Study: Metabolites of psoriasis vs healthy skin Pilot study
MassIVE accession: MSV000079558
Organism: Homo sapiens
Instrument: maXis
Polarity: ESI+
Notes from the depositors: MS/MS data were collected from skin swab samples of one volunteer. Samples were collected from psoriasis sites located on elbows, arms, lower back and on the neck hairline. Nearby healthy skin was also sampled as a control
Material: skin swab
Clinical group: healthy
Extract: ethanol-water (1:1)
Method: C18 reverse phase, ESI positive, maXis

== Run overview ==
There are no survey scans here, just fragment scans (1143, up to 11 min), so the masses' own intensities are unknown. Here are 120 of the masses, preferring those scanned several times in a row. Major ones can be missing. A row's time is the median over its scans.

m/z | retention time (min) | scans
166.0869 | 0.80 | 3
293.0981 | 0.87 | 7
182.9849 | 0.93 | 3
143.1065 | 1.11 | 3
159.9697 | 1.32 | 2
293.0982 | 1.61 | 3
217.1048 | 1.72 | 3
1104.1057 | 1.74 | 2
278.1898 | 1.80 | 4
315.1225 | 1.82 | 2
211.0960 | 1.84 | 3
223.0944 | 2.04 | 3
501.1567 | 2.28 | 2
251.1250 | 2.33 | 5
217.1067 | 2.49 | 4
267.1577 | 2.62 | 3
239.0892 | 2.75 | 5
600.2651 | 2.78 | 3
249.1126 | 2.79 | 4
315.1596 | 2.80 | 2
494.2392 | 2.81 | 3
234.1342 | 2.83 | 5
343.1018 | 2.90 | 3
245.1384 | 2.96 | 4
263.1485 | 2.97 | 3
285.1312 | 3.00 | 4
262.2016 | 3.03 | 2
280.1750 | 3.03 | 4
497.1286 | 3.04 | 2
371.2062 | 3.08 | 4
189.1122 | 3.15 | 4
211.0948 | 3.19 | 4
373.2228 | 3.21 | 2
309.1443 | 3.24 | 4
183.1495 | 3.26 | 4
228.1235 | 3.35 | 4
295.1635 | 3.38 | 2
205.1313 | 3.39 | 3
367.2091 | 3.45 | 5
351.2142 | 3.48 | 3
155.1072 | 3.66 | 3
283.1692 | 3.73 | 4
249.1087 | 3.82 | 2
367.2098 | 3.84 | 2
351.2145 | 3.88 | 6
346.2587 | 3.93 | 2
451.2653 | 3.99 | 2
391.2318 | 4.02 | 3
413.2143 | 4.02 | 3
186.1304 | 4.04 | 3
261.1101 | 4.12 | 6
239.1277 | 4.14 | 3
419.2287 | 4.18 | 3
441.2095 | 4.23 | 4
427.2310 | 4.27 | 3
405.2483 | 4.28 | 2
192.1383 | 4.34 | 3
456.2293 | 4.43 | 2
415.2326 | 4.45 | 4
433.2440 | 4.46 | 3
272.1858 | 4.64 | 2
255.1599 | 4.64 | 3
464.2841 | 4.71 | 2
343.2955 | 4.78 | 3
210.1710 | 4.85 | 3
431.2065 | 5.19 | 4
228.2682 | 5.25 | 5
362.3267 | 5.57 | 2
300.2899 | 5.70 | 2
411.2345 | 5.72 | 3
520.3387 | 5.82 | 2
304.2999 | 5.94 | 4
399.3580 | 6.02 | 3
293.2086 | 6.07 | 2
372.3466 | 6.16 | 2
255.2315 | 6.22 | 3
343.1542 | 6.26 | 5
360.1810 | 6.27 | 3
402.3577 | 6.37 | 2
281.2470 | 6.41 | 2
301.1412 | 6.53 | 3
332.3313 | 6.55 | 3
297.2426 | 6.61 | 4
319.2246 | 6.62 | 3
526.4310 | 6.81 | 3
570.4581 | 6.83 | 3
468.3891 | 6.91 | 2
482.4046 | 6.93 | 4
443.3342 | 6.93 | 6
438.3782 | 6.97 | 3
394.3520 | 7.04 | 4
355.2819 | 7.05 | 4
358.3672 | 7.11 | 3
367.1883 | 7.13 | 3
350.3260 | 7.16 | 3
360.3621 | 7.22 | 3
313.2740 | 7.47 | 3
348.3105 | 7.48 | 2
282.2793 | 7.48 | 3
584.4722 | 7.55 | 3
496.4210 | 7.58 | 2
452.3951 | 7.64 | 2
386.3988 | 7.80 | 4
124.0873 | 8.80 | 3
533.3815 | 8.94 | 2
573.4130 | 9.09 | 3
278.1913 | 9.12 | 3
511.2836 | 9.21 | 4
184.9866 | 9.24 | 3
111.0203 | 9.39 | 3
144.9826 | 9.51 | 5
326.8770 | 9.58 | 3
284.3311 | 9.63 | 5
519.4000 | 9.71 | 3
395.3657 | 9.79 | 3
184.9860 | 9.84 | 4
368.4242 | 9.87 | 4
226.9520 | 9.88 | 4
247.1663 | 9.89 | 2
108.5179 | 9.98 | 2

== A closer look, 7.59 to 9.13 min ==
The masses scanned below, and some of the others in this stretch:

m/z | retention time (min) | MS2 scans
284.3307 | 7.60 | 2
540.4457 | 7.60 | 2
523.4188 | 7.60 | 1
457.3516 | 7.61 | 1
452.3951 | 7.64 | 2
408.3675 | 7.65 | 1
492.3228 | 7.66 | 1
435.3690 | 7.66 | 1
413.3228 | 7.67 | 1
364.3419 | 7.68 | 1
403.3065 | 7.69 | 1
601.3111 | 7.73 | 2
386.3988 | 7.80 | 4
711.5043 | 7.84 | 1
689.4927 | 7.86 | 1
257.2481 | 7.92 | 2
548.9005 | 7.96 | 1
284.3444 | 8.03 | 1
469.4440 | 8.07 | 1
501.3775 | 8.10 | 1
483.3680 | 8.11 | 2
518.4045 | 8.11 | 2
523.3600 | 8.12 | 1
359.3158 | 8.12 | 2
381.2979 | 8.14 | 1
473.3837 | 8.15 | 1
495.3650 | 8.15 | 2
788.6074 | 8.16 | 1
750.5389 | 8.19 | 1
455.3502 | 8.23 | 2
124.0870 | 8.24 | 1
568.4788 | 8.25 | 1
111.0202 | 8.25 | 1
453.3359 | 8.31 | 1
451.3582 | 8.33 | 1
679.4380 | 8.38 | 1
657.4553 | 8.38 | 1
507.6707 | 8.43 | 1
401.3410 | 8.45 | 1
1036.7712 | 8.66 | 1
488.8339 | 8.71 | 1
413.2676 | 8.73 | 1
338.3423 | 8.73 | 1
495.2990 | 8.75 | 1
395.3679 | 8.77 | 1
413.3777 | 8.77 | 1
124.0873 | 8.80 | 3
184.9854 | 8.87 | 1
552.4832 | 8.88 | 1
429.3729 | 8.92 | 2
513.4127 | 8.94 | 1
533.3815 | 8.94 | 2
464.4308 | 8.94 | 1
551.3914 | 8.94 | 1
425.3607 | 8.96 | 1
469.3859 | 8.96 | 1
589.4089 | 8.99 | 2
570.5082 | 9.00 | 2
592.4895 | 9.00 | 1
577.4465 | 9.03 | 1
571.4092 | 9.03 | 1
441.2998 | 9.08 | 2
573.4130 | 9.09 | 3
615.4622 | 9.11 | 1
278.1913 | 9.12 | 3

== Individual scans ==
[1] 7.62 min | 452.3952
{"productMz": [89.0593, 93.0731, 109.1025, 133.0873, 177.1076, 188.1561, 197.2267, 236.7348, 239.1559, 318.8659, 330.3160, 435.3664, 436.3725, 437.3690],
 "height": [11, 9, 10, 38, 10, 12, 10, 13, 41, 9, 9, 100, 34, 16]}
Tentative composition C24H54NO6+. A better scan would help confirm this.

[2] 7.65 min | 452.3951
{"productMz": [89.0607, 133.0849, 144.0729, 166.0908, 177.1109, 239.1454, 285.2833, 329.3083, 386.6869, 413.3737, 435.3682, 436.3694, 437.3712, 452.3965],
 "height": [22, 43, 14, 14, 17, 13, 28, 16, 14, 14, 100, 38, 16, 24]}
Tentative composition C24H54NO6+. A better scan would help confirm this.

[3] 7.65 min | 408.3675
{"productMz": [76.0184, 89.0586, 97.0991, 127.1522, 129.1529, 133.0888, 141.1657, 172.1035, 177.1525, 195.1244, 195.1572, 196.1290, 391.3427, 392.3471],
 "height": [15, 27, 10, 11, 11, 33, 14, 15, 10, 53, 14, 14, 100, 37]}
Tentative composition C22H50NO5+. A better scan would help confirm this.

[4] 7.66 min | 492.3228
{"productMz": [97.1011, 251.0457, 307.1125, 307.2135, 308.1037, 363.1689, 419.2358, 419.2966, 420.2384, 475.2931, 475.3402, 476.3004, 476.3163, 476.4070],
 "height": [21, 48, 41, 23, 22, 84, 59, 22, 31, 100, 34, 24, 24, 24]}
Tentative composition C28H47NO4P+. A better scan would help confirm this.

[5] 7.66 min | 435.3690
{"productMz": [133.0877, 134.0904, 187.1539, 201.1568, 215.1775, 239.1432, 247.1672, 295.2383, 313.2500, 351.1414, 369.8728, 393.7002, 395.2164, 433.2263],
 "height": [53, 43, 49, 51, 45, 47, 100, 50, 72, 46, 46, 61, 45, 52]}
Tentative composition C24H51O6+. This spectrum alone may not be enough to confirm it. Some main peaks are unassigned, so the spectrum may be mixed.

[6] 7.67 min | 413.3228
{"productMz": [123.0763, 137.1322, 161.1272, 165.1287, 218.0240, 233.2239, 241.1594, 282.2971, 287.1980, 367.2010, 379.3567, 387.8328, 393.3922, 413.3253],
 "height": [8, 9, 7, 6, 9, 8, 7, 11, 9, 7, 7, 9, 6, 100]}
Fragments with one fitting formula: 137.1322 C10H17+.

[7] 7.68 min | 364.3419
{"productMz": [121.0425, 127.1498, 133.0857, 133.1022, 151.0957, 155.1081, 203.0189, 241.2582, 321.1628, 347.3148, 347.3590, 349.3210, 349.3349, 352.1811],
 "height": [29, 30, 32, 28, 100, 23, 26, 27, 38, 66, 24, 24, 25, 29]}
Tentative composition C20H46NO4+. Some main peaks are unassigned, so the spectrum may be mixed.

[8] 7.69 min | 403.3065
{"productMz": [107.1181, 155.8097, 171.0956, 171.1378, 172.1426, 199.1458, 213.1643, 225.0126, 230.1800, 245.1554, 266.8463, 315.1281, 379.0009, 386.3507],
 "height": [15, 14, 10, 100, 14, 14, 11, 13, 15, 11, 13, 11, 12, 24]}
Tentatively Triethylene glycol bis(2-ethylhexanoate), CCCCC(CC)C(=O)OCCOCCOCCOC(=O)C(CC)CCCC or a related isomer (C22H42O6, [M+H]+). Some main peaks are unassigned, so the spectrum may be mixed.

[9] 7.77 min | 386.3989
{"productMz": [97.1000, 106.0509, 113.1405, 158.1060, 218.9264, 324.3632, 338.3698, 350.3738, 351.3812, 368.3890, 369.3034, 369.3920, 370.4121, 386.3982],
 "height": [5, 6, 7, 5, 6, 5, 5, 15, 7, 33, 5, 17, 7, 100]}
Tentative composition C24H52NO2+.

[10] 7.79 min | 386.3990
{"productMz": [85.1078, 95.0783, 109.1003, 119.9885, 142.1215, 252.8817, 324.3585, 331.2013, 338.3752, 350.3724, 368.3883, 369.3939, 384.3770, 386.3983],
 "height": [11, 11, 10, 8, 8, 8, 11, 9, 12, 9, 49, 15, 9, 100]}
Tentative composition C24H52NO2+.

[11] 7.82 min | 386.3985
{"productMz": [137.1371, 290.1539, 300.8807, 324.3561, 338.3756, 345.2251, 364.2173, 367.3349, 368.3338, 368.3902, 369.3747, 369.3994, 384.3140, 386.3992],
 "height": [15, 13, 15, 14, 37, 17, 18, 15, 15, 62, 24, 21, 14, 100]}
Ion formula C24H52NO2+; adduct and structure open. A better scan would help confirm this.

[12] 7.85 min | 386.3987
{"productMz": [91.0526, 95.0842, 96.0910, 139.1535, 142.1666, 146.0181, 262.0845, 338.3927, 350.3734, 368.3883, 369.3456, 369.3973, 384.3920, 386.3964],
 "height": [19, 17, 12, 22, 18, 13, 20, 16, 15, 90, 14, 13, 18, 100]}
Precursor loses H2O to 368.3883. Tentative formulas, best first: C24H52NO2+, score 0.26.

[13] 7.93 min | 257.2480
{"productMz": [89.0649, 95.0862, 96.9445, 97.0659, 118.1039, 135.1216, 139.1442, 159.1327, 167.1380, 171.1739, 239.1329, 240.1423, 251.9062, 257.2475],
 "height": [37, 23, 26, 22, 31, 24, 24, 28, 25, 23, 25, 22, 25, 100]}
Likely formula C16H32O2 ([M+H]+, ion C16H33O2+). Some main peaks are unassigned, so the spectrum may be mixed.

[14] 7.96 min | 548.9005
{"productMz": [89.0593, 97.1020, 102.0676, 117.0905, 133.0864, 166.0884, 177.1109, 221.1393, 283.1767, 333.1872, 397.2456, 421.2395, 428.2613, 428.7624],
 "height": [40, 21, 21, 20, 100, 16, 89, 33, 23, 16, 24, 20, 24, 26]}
Fragments with one fitting formula: 133.0864 C6H13O3+, 89.0593 C4H9O2+. Possible markers: 133.0864 (polyethylene glycol unit), 89.0593 (polyethylene glycol unit).

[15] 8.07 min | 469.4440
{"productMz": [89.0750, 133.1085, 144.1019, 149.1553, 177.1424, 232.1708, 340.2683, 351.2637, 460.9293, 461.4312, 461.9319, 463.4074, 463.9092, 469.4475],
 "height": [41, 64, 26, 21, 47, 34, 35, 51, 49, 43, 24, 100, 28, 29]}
Fragments with one fitting formula: 144.1019 C7H14NO2+.

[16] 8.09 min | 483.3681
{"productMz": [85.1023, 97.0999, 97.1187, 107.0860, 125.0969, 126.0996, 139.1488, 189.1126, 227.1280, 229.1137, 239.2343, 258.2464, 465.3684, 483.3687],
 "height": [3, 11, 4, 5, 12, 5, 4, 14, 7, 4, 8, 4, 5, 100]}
Tentative composition C28H51O6+. May be an in-source fragment.

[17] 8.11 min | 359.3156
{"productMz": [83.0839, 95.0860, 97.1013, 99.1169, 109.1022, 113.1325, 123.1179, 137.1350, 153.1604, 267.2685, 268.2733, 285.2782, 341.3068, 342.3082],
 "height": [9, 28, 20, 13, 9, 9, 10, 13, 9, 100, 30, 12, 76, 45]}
Tentative composition C21H43O4+. This ion alone may not settle the call.
Peak formulas, by exact mass:
95.0860 = C7H11+
97.1013 = C7H13+
99.1169 = C7H15+
113.1325 = C8H17+
267.2685 = C18H35O+ (C3H8O3 lost)
285.2782 = C18H37O2+ (C3H6O2 lost)

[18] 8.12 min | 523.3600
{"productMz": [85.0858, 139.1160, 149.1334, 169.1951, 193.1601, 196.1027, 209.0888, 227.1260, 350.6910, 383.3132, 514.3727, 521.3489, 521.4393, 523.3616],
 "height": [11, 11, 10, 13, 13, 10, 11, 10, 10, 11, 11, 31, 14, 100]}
Ion formula C28H52NaO7+; adduct and structure open. This ion alone may not settle the call.

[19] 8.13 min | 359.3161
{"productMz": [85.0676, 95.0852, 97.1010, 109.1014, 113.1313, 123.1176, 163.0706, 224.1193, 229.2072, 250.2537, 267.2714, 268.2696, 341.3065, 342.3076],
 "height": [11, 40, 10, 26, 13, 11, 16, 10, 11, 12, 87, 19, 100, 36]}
Ion formula C21H43O4+; adduct and structure open. A better scan would help confirm this. Some main peaks are unassigned, so the spectrum may be mixed.

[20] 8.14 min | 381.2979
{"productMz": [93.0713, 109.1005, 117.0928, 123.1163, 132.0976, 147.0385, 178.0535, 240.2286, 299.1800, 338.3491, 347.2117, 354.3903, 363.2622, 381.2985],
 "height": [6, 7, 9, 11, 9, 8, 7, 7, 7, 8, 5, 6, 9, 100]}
Ion formula C21H42NaO4+; adduct and structure open. This ion alone may not settle the call.

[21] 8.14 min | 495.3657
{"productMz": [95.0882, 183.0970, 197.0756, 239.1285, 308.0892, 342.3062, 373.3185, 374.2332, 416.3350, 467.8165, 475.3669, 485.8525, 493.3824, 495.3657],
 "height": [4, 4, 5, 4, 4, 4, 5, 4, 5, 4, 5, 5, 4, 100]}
Ion formula C27H52NaO6+; adduct and structure open. This ion alone may not settle the call.

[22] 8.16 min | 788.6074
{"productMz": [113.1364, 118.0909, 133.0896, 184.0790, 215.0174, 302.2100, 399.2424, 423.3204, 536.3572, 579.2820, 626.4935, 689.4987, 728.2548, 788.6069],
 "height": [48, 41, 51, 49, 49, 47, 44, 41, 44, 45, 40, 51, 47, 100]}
Tentative composition C40H86NO13+. A better scan would help confirm this.

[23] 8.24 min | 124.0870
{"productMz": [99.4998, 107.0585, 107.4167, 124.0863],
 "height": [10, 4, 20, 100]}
Tentative composition C6H10N3+. A better scan would help confirm this.

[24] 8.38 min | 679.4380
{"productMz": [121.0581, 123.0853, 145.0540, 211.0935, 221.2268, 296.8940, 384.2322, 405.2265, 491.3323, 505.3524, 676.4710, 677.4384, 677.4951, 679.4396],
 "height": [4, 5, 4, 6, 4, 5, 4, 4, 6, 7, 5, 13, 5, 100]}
Tentative composition C36H64NaO10+. This ion alone may not settle the call.

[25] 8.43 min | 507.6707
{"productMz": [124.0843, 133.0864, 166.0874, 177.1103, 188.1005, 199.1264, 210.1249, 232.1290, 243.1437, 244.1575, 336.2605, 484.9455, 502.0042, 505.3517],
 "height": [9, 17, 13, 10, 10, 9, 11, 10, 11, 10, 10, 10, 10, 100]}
Fragments with one fitting formula: 133.0864 C6H13O3+. Possible markers: 133.0864 (polyethylene glycol unit).

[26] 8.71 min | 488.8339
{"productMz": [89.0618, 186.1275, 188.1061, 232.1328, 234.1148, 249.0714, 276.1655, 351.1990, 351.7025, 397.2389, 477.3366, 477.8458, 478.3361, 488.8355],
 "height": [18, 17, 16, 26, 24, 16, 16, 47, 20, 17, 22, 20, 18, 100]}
Unknown.

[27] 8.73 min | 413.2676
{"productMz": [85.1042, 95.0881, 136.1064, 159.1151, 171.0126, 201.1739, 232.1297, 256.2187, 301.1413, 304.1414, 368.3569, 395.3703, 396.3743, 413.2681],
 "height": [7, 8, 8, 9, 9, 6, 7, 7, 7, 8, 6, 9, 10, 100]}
Tentative composition C24H38NaO4+. A better scan would help confirm this.

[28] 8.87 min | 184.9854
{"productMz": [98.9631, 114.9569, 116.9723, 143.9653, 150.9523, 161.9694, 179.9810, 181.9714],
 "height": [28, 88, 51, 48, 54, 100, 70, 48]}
Likely inorganic or metal-containing ion.

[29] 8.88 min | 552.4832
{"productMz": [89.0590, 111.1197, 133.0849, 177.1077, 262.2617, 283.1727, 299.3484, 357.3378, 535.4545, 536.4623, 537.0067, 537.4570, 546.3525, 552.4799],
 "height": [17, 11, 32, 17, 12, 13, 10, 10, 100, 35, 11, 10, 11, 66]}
Precursor loses NH3 to 535.4545. Fragments with one fitting formula: 89.0590 C4H9O2+. Possible markers: 89.0590 (polyethylene glycol unit).

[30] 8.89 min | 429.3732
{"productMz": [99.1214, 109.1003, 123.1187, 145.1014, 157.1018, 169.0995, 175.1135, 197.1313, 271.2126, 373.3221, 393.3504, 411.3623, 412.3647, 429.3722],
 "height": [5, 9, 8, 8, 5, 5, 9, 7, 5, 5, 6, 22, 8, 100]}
Ion formula C29H49O2+; adduct and structure open.

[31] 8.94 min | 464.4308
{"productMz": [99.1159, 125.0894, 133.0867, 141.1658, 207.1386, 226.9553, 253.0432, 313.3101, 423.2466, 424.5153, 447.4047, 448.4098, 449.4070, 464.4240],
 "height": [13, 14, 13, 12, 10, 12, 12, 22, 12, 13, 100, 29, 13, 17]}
Tentative composition C26H58NO5+.

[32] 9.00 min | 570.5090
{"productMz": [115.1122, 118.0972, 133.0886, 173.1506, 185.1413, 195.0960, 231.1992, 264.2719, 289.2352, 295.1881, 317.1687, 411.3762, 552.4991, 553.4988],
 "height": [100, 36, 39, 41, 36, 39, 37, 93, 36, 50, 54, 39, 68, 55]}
Tentative composition C34H68NO5+. Some main peaks are unassigned, so the spectrum may be mixed.

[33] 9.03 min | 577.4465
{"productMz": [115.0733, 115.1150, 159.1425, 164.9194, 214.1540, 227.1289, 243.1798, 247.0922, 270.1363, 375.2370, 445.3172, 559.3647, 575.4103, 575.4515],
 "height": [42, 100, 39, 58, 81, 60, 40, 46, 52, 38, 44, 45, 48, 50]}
Tentative composition C35H61O6+. A better scan would help confirm this. Some main peaks are unassigned, so the spectrum may be mixed.

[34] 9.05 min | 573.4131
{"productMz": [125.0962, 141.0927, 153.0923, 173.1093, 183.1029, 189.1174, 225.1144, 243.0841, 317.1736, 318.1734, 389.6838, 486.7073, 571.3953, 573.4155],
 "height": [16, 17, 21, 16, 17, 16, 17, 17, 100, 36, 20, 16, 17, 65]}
Tentative composition C33H58NaO6+.

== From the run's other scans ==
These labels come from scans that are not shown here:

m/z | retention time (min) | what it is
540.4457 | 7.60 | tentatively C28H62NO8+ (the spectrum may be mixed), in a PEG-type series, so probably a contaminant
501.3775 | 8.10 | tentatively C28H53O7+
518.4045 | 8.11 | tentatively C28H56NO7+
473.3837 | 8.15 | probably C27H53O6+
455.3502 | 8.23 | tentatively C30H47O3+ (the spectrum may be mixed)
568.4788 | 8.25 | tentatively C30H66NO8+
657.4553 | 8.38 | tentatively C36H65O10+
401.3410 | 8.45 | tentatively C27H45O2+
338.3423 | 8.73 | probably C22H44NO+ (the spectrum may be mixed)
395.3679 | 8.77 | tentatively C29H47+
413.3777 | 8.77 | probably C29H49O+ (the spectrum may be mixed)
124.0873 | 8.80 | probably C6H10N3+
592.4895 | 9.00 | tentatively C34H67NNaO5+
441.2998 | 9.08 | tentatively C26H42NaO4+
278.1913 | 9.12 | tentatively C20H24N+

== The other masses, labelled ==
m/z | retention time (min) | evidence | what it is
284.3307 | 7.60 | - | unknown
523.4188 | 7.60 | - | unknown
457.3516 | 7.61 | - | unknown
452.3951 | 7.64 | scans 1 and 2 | tentatively C24H54NO6+, in a PEG-type series, so probably a contaminant
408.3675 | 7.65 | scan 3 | tentatively C22H50NO5+, in a PEG-type series, so probably a contaminant
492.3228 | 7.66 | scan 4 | tentatively C28H47NO4P+
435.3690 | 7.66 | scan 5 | tentatively C24H51O6+ (the spectrum may be mixed)
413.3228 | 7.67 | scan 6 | unknown
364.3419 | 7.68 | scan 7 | tentatively C20H46NO4+ (the spectrum may be mixed), in a PEG-type series, so probably a contaminant
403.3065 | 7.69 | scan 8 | tentatively Triethylene glycol bis(2-ethylhexanoate) or an isomer, C22H42O6 [M+H]+ (the spectrum may be mixed), usually a lab contaminant
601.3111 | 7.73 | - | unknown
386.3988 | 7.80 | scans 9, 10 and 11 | tentatively C24H52NO2+
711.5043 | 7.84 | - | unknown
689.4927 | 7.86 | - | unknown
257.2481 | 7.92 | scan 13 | probably C16H32O2 [M+H]+ (the spectrum may be mixed)
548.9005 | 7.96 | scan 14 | unknown
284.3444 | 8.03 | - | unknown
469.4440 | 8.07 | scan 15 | unknown
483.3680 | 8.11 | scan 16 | tentatively C28H51O6+
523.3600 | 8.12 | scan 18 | probably C28H52NaO7+
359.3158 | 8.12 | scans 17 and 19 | tentatively C21H43O4+
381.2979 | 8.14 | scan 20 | probably C21H42NaO4+
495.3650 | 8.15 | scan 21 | probably C27H52NaO6+
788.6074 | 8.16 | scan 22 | tentatively C40H86NO13+
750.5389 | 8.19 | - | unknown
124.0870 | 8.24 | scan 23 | tentatively C6H10N3+
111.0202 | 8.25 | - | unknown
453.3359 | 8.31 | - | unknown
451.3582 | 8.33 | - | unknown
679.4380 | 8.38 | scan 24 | tentatively C36H64NaO10+
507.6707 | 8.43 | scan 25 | unknown
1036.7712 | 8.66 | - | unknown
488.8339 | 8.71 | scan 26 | unknown
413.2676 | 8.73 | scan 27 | tentatively C24H38NaO4+
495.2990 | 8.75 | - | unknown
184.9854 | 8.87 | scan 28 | probably an inorganic or metal-containing ion
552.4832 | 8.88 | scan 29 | unknown
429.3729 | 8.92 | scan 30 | probably C29H49O2+
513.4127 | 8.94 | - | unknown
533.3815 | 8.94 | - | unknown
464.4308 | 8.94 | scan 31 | tentatively C26H58NO5+
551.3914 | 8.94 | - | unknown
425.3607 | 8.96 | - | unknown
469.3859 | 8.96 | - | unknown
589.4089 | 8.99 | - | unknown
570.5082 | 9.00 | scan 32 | tentatively C34H68NO5+ (the spectrum may be mixed)
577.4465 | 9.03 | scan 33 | tentatively C35H61O6+ (the spectrum may be mixed)
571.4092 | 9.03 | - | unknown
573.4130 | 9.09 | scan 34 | tentatively C33H58NaO6+
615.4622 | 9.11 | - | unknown